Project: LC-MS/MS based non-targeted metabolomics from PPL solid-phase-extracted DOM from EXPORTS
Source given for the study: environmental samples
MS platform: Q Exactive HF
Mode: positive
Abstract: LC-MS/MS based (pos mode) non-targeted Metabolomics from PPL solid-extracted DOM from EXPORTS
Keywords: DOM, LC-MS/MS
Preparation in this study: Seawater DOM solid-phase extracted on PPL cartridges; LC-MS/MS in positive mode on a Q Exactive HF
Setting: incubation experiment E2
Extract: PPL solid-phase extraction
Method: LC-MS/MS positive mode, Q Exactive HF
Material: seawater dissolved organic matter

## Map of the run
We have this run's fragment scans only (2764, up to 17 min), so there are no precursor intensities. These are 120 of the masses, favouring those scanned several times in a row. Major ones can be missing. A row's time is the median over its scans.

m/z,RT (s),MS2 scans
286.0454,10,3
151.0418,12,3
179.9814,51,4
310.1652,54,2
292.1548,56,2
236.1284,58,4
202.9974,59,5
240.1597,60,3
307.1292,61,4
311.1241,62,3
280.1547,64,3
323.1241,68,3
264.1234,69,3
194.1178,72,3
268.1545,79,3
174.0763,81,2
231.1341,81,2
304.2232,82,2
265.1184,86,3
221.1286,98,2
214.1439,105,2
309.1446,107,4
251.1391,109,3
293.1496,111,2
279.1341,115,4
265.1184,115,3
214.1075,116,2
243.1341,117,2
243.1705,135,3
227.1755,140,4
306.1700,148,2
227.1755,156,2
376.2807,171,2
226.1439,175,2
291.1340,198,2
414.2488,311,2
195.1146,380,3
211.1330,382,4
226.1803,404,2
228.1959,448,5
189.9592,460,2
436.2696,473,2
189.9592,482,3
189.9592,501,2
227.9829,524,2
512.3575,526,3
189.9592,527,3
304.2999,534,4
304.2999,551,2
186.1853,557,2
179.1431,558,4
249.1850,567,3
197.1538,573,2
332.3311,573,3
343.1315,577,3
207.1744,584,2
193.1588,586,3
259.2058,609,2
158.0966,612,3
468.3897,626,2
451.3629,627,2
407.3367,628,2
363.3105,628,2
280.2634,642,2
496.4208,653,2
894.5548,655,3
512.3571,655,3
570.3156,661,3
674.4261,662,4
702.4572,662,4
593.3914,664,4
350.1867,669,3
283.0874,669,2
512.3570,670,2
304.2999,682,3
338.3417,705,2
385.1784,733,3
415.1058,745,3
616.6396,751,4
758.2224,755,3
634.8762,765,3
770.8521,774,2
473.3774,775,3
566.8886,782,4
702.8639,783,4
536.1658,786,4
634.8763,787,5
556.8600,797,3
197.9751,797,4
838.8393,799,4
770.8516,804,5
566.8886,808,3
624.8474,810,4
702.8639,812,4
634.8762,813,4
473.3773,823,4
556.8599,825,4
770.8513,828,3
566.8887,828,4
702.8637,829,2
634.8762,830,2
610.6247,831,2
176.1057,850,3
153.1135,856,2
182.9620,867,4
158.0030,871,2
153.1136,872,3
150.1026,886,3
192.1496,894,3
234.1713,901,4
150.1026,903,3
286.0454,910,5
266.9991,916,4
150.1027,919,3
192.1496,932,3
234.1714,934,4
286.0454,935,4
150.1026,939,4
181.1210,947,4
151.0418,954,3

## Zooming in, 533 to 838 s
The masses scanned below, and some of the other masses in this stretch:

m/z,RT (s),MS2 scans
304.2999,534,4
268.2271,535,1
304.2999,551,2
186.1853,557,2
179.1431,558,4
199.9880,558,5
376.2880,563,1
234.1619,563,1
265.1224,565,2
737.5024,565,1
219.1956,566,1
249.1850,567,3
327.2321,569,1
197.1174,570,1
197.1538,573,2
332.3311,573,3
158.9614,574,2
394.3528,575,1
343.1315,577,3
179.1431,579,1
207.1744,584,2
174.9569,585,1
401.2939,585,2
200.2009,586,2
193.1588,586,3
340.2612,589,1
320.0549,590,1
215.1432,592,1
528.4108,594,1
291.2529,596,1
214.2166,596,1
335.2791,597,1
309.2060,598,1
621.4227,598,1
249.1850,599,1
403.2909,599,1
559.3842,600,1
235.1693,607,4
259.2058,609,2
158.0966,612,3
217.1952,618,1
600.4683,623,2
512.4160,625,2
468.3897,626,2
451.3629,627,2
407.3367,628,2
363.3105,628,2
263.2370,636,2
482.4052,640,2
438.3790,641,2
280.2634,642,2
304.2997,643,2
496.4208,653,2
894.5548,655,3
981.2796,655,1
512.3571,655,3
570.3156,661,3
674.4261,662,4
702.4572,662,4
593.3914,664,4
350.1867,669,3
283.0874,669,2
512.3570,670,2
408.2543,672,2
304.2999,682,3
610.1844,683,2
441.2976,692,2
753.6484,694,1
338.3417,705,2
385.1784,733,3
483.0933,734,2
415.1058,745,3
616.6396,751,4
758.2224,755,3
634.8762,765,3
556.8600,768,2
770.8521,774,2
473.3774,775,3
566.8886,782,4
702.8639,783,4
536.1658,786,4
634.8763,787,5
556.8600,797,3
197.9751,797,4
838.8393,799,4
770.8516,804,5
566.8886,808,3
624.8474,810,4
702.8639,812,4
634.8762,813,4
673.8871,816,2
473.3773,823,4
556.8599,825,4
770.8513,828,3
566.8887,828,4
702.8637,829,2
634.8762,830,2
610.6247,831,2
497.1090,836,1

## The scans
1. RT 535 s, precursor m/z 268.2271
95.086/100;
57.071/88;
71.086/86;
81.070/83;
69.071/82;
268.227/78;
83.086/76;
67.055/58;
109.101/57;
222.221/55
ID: The ion is C16H30NO2+. Estimated probability 1.00.
Peak assignments:
268.227: C16H30NO2+ (precursor)
222.221: C15H28N+ loss of CH2O2
109.101: C8H13+ loss of C8H17NO2
95.086: C7H11+ loss of C9H19NO2
83.086: C6H11+ loss of C10H19NO2
81.070: C6H9+ loss of C10H21NO2
71.086: C5H11+ loss of C11H19NO2
69.071: C5H9+ loss of C11H21NO2
67.055: C5H7+
57.071: C4H9+
Candidates for C16H31NO3 [M+H-H2O]+, with the chance of each:
Gly-C14:0, CCCCCCCCCCCCCC(=O)NCC(=O)O 0.19
not listed 0.81

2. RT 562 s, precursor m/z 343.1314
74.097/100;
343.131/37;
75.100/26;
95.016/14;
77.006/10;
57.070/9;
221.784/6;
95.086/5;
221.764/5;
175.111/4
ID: Small ions: 95.086 C7H11+, 74.097 C4H12N+, 57.070 C4H9+. Ranked ion formulas (unconfirmed): C15H23N2O5S+, score 0.08.

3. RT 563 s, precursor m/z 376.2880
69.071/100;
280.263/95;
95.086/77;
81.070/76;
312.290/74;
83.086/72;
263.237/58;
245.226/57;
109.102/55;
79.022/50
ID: Small ions: 109.102 C8H13+, 95.086 C7H11+, 83.086 C6H11+, 81.070 C6H9+, 69.071 C5H9+.

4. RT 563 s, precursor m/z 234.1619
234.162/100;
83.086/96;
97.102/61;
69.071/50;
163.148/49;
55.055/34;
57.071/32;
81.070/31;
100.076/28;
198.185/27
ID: Tentative composition C12H25ClNO+. Estimated probability 0.54.
Peak assignments:
234.162: C12H25ClNO+ (precursor)
198.185: C12H24NO+ loss of HCl
100.076: C5H10NO+ loss of C7H15Cl
97.102: C7H13+ loss of C5H12ClNO
83.086: C6H11+ loss of C6H14ClNO
81.070: C6H9+
69.071: C5H9+ loss of C7H16ClNO
57.071: C4H9+ loss of C8H16ClNO
55.055: C4H7+ loss of C8H18ClNO
Candidates for C12H24ClNO [M+H]+, with the chance of each:
12-chlorododecanamide, NC(=O)CCCCCCCCCCCCl 0.37
not listed 0.63

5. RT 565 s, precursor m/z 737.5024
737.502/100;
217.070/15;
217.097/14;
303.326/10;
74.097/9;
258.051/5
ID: Tentative composition C36H74NaO13+. This ion alone may not settle the call.

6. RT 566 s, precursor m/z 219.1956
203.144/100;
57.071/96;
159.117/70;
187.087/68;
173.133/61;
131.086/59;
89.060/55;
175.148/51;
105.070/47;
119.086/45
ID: Ion C12H27O3+, likely [M+H]+ of C12H26O3; structure open.

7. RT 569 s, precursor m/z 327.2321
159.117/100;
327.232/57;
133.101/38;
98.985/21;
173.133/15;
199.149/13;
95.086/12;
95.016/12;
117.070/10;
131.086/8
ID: Ion C22H31O2+, likely [M+H]+ of C22H30O2; structure open. Estimated probability 0.75. Class: Prenol lipids.
Peak assignments:
327.232: C22H31O2+ (precursor)
199.149: C15H19+ loss of C7H12O2
173.133: C13H17+ loss of C9H14O2
159.117: C12H15+ loss of C10H16O2
133.101: C10H13+ loss of C12H18O2
131.086: C10H11+ loss of C12H20O2
117.070: C9H9+
95.086: C7H11+
Candidates for C22H30O2 [M+H]+, with the chance of each:
CC(C)c1ccc2c(c1)CCC1C(C)(C=CC(=O)O)CCCC21C 0.32
C=Cc1cc2c(cc1C(C)C)CCC1C(C)(C(=O)O)CCCC21C 0.17
not listed 0.51

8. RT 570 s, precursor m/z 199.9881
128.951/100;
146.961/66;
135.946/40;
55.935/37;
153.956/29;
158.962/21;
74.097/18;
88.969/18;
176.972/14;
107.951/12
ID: Reads as inorganic or metal-containing ion. Estimated probability 0.80.

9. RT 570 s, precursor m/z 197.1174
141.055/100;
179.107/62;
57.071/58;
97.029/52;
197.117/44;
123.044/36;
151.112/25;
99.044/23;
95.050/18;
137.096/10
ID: Ion C11H17O3+, likely [M+H]+ of C11H16O3; structure open. Estimated probability 0.80.
Peak assignments:
197.117: C11H17O3+ (precursor)
179.107: C11H15O2+ loss of H2O
151.112: C10H15O+ loss of CH2O2
141.055: C7H9O3+ loss of C4H8
137.096: C9H13O+ loss of C2H4O2
123.044: C7H7O2+ loss of C4H10O
99.044: C5H7O2+ loss of C6H10O
97.029: C5H5O2+ loss of C6H12O
95.050: C6H7O+ loss of C5H10O2
57.071: C4H9+ loss of C7H8O3

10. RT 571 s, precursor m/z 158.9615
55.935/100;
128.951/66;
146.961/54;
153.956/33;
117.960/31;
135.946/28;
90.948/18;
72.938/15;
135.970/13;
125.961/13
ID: Reads as salt cluster ion. Estimated probability 0.80.

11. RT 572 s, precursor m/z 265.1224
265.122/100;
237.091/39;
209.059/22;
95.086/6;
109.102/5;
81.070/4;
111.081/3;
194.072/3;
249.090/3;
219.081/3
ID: Ion C18H17O2+, likely [M+H]+ of C18H16O2; structure open. Estimated probability 0.82.
Peak assignments:
265.122: C18H17O2+ (precursor)
237.091: C16H13O2+ loss of C2H4
219.081: C16H11O+ loss of C2H6O
209.059: C14H9O2+ loss of C4H8
111.081: C7H11O+ loss of C11H6O
95.086: C7H11+ loss of C11H6O2
81.070: C6H9+ loss of C12H8O2
Candidates for C18H16O2 [M+H]+, with the chance of each:
1,2-diethylanthracene-9,10-dione, CCc1ccc2c(c1CC)C(=O)c1ccccc1C2=O 0.12
1,3-diethylanthracene-9,10-dione, CCc1cc(CC)c2c(c1)C(=O)c1ccccc1C2=O 0.04
2,3-diethylanthracene-9,10-dione, CCc1cc2c(cc1CC)C(=O)c1ccccc1C2=O 0.04
not listed 0.80

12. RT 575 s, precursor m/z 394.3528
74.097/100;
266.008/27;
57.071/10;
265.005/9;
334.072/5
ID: Small ions: 74.097 C4H12N+, 57.071 C4H9+.

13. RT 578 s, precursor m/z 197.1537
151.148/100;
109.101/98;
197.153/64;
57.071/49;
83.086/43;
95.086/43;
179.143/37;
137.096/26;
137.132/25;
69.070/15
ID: Ion C12H21O2+, likely [M+H]+ of C12H20O2; structure open. Estimated probability 0.80.
Peak assignments:
197.153: C12H21O2+ (precursor)
179.143: C12H19O+ loss of H2O
151.148: C11H19+ loss of CH2O2
137.132: C10H17+ loss of C2H4O2
137.096: C9H13O+ loss of C3H8O
109.101: C8H13+ loss of C4H8O2
95.086: C7H11+ loss of C5H10O2
83.086: C6H11+ loss of C6H10O2
69.070: C5H9+ loss of C7H12O2
57.071: C4H9+ loss of C8H12O2

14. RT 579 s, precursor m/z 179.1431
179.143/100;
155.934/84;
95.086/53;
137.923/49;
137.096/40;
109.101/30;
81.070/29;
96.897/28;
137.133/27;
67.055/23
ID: Ion C12H19O+, likely [M+H]+ of C12H18O; structure open. Estimated probability 0.72.
Peak assignments:
179.143: C12H19O+ (precursor)
137.133: C10H17+ loss of C2H2O
137.096: C9H13O+ loss of C3H6
109.101: C8H13+ loss of C4H6O
95.086: C7H11+ loss of C5H8O
81.070: C6H9+ loss of C6H10O
67.055: C5H7+ loss of C7H12O

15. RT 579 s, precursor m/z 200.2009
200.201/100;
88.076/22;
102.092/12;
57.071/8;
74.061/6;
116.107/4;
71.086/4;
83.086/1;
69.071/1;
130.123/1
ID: [M+H]+ of C12H25NO; probably Dodecanamide, CCCCCCCCCCCC(N)=O or a near isomer. Estimated probability 0.76. Class: Fatty Acyls.
Peak assignments:
200.201: C12H26NO+ (precursor)
130.123: C7H16NO+ loss of C5H10
116.107: C6H14NO+ loss of C6H12
102.092: C5H12NO+ loss of C7H14
88.076: C4H10NO+ loss of C8H16
83.086: C6H11+ loss of C6H15NO
74.061: C3H8NO+ loss of C9H18
71.086: C5H11+ loss of C7H15NO
69.071: C5H9+ loss of C7H17NO
57.071: C4H9+ loss of C8H17NO

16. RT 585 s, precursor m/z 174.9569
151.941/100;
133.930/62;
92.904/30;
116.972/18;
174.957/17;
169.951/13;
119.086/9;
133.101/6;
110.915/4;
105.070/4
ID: Reads as inorganic or metal-containing ion. Estimated probability 0.80.

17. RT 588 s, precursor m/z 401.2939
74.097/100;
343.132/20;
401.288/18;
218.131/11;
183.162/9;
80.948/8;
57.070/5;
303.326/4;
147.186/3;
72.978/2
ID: Small ions: 74.097 C4H12N+, 57.070 C4H9+.

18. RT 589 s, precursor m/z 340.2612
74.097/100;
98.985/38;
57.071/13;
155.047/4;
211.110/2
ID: Small ions: 74.097 C4H12N+, 57.071 C4H9+. Ranked ion formulas (unconfirmed): C21H35NNaO+, score 0.09.

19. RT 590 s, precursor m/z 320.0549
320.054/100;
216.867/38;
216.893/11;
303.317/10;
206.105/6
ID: Reads as inorganic or metal-containing ion. Estimated probability 0.65.

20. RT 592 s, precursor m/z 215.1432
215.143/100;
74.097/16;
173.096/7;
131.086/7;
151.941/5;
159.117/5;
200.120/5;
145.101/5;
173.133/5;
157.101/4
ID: The ion is C15H19O+. Estimated probability 1.00.
Peak assignments:
215.143: C15H19O+ (precursor)
200.120: C14H16O+•
173.133: C13H17+ loss of C2H2O
173.096: C12H13O+ loss of C3H6
159.117: C12H15+ loss of C3H4O
157.101: C12H13+ loss of C3H6O
145.101: C11H13+ loss of C4H6O
131.086: C10H11+ loss of C5H8O

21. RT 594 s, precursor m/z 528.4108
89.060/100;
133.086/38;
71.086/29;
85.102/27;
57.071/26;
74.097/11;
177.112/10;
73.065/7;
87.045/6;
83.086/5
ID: [M+NH4]+ of C26H54O9; probably CCCCCCCCCCOCCOCCOCCOCCOCCOCCOCCOCCO or a near isomer. Estimated probability 0.71. Class: Organooxygen compounds.
Peak assignments:
177.112: C8H17O4+
133.086: C6H13O3+
89.060: C4H9O2+
87.045: C4H7O2+
85.102: C6H13+
83.086: C6H11+
73.065: C4H9O+
71.086: C5H11+
57.071: C4H9+

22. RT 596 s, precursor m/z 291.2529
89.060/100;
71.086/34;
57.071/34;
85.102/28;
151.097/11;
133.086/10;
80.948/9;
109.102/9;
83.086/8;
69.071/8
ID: [M+H]+ of C16H34O4; probably 2-[2-(2-decoxyethoxy)ethoxy]ethanol, CCCCCCCCCCOCCOCCOCCO or a near isomer. Estimated probability 0.71. Class: Organooxygen compounds.
Peak assignments:
151.097: C6H15O4+ loss of C10H20
109.102: C8H13+
85.102: C6H13+
83.086: C6H11+
71.086: C5H11+
69.071: C5H9+
57.071: C4H9+

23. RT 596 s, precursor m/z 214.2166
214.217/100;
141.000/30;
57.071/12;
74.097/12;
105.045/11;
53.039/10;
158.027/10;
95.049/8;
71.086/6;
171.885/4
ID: Ion C13H28NO+, likely [M+H]+ of C13H27NO; structure open.

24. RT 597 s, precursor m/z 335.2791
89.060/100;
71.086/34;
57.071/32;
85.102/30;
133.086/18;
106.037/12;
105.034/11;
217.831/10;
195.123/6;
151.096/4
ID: Tentatively 2-[2-[2-(2-decoxyethoxy)ethoxy]ethoxy]ethanol, CCCCCCCCCCOCCOCCOCCOCCO or a related isomer (C18H38O5, [M+H]+). Estimated probability 0.68. Class: Organooxygen compounds.
Peak assignments:
195.123: C8H19O5+ loss of C10H20
151.096: C6H15O4+ loss of C12H24O
85.102: C6H13+
71.086: C5H11+
57.071: C4H9+

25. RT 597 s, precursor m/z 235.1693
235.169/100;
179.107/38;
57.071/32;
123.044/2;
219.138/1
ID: Likely 3,5-Ditert-butyl-4-hydroxybenzaldehyde, CC(C)(C)c1cc(C=O)cc(C(C)(C)C)c1O (C15H22O2, [M+H]+). Estimated probability 0.88.
Peak assignments:
235.169: C15H23O2+ (precursor)
179.107: C11H15O2+ loss of C4H8
123.044: C7H7O2+ loss of C8H16
57.071: C4H9+ loss of C11H14O2
Candidates for C15H22O2 [M+H]+, with the chance of each:
3,5-Ditert-butyl-4-hydroxybenzaldehyde, CC(C)(C)c1cc(C=O)cc(C(C)(C)C)c1O 0.88
3,5-Di-tert-butylsalicylaldehyde, CC(C)(C)c1cc(C=O)c(O)c(C(C)(C)C)c1 0.06
not listed 0.06

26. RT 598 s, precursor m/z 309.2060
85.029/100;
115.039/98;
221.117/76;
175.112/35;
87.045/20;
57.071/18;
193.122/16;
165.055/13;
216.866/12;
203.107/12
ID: Ion C18H29O4+, likely [M+H]+ of C18H28O4; structure open. Estimated probability 0.83.
Peak assignments:
221.117: C13H17O3+ loss of C5H12O
193.122: C12H17O2+ loss of C6H12O2
175.112: C12H15O+ loss of C6H14O3
165.055: C9H9O3+ loss of C9H20O
115.039: C5H7O3+ loss of C13H22O
87.045: C4H7O2+
85.029: C4H5O2+
57.071: C4H9+

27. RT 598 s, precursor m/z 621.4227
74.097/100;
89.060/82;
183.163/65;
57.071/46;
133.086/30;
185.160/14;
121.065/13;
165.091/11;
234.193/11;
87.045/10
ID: Small ions: 133.086 C6H13O3+, 121.065 C8H9O+, 89.060 C4H9O2+, 87.045 C4H7O2+, 74.097 C4H12N+.

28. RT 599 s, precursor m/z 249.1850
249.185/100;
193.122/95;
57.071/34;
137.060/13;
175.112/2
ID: Likely 3',5'-Bis(tert-butyl)-4'-hydroxyacetophenone, CC(=O)c1cc(C(C)(C)C)c(O)c(C(C)(C)C)c1 (C16H24O2, [M+H]+). Estimated probability 0.76.
Peak assignments:
249.185: C16H25O2+ (precursor)
193.122: C12H17O2+ loss of C4H8
137.060: C8H9O2+ loss of C8H16
57.071: C4H9+ loss of C12H16O2
Candidates for C16H24O2 [M+H]+, with the chance of each:
3',5'-Bis(tert-butyl)-4'-hydroxyacetophenone, CC(=O)c1cc(C(C)(C)C)c(O)c(C(C)(C)C)c1 0.76
1-(3,5-ditert-butyl-2-hydroxyphenyl)ethanone, CC(=O)c1cc(C(C)(C)C)cc(C(C)(C)C)c1O 0.03
7-tert-butyl-2,2,8-trimethyl-3,4-dihydrochromen-6-ol, Cc1c2c(cc(O)c1C(C)(C)C)CCC(C)(C)O2 0.03
not listed 0.18

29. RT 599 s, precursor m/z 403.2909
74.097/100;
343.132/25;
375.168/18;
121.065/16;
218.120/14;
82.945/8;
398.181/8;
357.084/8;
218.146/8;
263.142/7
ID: Small ions: 121.065 C8H9O+, 74.097 C4H12N+.

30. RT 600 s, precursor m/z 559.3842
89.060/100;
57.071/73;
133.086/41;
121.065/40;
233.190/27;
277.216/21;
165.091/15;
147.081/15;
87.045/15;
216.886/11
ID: Likely Anapoe-X-114, CC(C)(C)CC(C)(C)c1ccc(OCCOCCOCCOCCOCCOCCOCCOCCO)cc1 (C30H54O9, [M+H]+). Estimated probability 0.70. Class: Benzene and substituted derivatives.
Peak assignments:
277.216: C18H29O2+
233.190: C16H25O+
165.091: C10H13O2+
147.081: C10H11O+
133.086: C6H13O3+
121.065: C8H9O+
89.060: C4H9O2+
87.045: C4H7O2+
57.071: C4H9+
Candidates for C30H54O9 [M+H]+, with the chance of each:
Anapoe-X-114, CC(C)(C)CC(C)(C)c1ccc(OCCOCCOCCOCCOCCOCCOCCOCCO)cc1 0.70
not listed 0.30

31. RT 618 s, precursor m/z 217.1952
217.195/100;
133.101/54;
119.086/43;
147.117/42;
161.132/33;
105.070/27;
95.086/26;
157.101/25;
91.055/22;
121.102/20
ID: The ion is C16H25+. Estimated probability 1.00.
Peak assignments:
217.195: C16H25+ (precursor)
161.132: C12H17+ loss of C4H8
147.117: C11H15+ loss of C5H10
133.101: C10H13+ loss of C6H12
121.102: C9H13+ loss of C7H12
119.086: C9H11+ loss of C7H14
105.070: C8H9+ loss of C8H16
95.086: C7H11+ loss of C9H14
91.055: C7H7+ loss of C9H18

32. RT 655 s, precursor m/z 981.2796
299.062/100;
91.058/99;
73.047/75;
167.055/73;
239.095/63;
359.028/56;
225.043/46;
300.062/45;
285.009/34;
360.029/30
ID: Reads as siloxane background ion. Estimated probability 0.95.

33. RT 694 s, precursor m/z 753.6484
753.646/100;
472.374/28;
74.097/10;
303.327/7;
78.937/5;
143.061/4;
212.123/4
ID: Small ions: 143.061 C9H7N2+, 74.097 C4H12N+.

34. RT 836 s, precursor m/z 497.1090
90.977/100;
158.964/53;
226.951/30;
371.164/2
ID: Reads as inorganic or metal-containing ion. Estimated probability 0.80.

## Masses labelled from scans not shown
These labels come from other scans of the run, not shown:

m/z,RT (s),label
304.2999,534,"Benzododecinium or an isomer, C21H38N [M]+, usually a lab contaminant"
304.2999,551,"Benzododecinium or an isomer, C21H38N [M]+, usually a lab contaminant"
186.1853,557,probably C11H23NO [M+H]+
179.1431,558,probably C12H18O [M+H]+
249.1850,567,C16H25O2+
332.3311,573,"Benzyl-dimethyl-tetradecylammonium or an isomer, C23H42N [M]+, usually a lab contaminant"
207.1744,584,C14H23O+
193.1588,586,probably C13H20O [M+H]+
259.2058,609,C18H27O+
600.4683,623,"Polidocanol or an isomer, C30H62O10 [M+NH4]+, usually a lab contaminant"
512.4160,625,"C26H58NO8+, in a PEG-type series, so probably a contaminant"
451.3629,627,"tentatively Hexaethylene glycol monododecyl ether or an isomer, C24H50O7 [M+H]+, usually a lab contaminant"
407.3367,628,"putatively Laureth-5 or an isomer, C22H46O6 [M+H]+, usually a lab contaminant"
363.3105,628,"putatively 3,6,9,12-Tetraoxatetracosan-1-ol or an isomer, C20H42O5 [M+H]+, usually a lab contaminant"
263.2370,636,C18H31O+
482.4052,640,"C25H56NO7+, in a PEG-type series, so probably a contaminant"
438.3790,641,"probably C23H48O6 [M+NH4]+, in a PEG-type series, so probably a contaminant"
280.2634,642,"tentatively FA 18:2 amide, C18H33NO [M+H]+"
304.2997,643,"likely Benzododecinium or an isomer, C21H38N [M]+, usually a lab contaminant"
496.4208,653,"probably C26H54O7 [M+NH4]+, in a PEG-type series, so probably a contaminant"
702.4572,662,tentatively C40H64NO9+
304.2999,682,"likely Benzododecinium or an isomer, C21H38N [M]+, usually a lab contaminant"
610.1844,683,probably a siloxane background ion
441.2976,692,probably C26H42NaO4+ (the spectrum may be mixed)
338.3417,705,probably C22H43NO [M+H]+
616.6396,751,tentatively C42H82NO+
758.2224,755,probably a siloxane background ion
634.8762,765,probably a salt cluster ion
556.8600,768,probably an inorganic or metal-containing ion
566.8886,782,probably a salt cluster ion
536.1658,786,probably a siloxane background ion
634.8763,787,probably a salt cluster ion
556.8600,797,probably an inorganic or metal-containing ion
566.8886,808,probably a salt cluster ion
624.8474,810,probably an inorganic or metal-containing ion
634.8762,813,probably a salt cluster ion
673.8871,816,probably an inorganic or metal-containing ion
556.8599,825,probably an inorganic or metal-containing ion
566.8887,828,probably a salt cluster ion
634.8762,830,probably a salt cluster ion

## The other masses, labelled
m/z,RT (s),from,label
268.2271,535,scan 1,C16H30NO2+
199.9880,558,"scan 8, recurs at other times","probably an inorganic or metal-containing ion (perhaps background, or a peak's tail)"
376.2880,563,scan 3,unknown
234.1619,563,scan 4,tentatively C12H25ClNO+
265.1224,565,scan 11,probably C18H16O2 [M+H]+
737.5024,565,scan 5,tentatively C36H74NaO13+
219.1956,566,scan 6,probably C12H26O3 [M+H]+
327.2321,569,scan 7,probably C22H30O2 [M+H]+
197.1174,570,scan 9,probably C11H16O3 [M+H]+
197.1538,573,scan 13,probably C12H20O2 [M+H]+
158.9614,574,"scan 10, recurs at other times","probably a salt cluster ion (perhaps background, or a peak's tail)"
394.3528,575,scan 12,unknown
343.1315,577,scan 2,unknown
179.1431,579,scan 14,probably C12H18O [M+H]+
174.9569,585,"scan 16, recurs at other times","probably an inorganic or metal-containing ion (perhaps background, or a peak's tail)"
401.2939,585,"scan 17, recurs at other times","unknown (perhaps background, or a peak's tail)"
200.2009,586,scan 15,"likely Dodecanamide or an isomer, C12H25NO [M+H]+, usually a lab contaminant"
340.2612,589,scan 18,unknown
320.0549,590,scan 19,probably an inorganic or metal-containing ion
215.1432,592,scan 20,C15H19O+
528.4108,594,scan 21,"likely CCCCCCCCCCOCCOCCOCCOCCOCCOCCOCCOCCO or an isomer, C26H54O9 [M+NH4]+, usually a lab contaminant"
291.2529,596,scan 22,"likely 2-[2-(2-decoxyethoxy)ethoxy]ethanol or an isomer, C16H34O4 [M+H]+, usually a lab contaminant"
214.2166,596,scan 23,probably C13H27NO [M+H]+
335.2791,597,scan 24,"tentatively 2-[2-[2-(2-decoxyethoxy)ethoxy]ethoxy]ethanol or an isomer, C18H38O5 [M+H]+, usually a lab contaminant"
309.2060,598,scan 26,probably C18H28O4 [M+H]+
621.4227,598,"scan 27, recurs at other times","unknown (perhaps background, or a peak's tail)"
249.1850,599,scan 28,"likely 3',5'-Bis(tert-butyl)-4'-hydroxyacetophenone, C16H24O2 [M+H]+, usually a lab contaminant"
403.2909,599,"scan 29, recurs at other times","unknown (perhaps background, or a peak's tail)"
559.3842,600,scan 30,"likely Anapoe-X-114, C30H54O9 [M+H]+, usually a lab contaminant"
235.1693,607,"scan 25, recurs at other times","likely 3,5-Ditert-butyl-4-hydroxybenzaldehyde, C15H22O2 [M+H]+, usually a lab contaminant (perhaps background, or a peak's tail)"
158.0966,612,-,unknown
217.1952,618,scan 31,C16H25+
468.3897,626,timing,"probably [M+NH4]+ of the molecule that gives 451.3629 (tentatively Hexaethylene glycol monododecyl ether or an isomer), usually a lab contaminant"
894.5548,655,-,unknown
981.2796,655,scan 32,probably a siloxane background ion
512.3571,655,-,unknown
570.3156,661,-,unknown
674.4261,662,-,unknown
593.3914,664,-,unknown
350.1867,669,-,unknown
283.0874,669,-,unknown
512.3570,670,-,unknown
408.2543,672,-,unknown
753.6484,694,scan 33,unknown
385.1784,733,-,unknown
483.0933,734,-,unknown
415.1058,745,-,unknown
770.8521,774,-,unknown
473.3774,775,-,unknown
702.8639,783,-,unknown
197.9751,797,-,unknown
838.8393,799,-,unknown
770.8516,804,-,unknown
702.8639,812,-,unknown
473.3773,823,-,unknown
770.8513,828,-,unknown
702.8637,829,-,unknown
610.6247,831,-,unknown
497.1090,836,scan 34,probably an inorganic or metal-containing ion

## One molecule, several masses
- At 627 s, 2 masses probably come from one molecule, tentatively Hexaethylene glycol monododecyl ether or an isomer (C24H50O7), usually a lab contaminant: 451.3629 [M+H]+ and 468.3897 [M+NH4]+.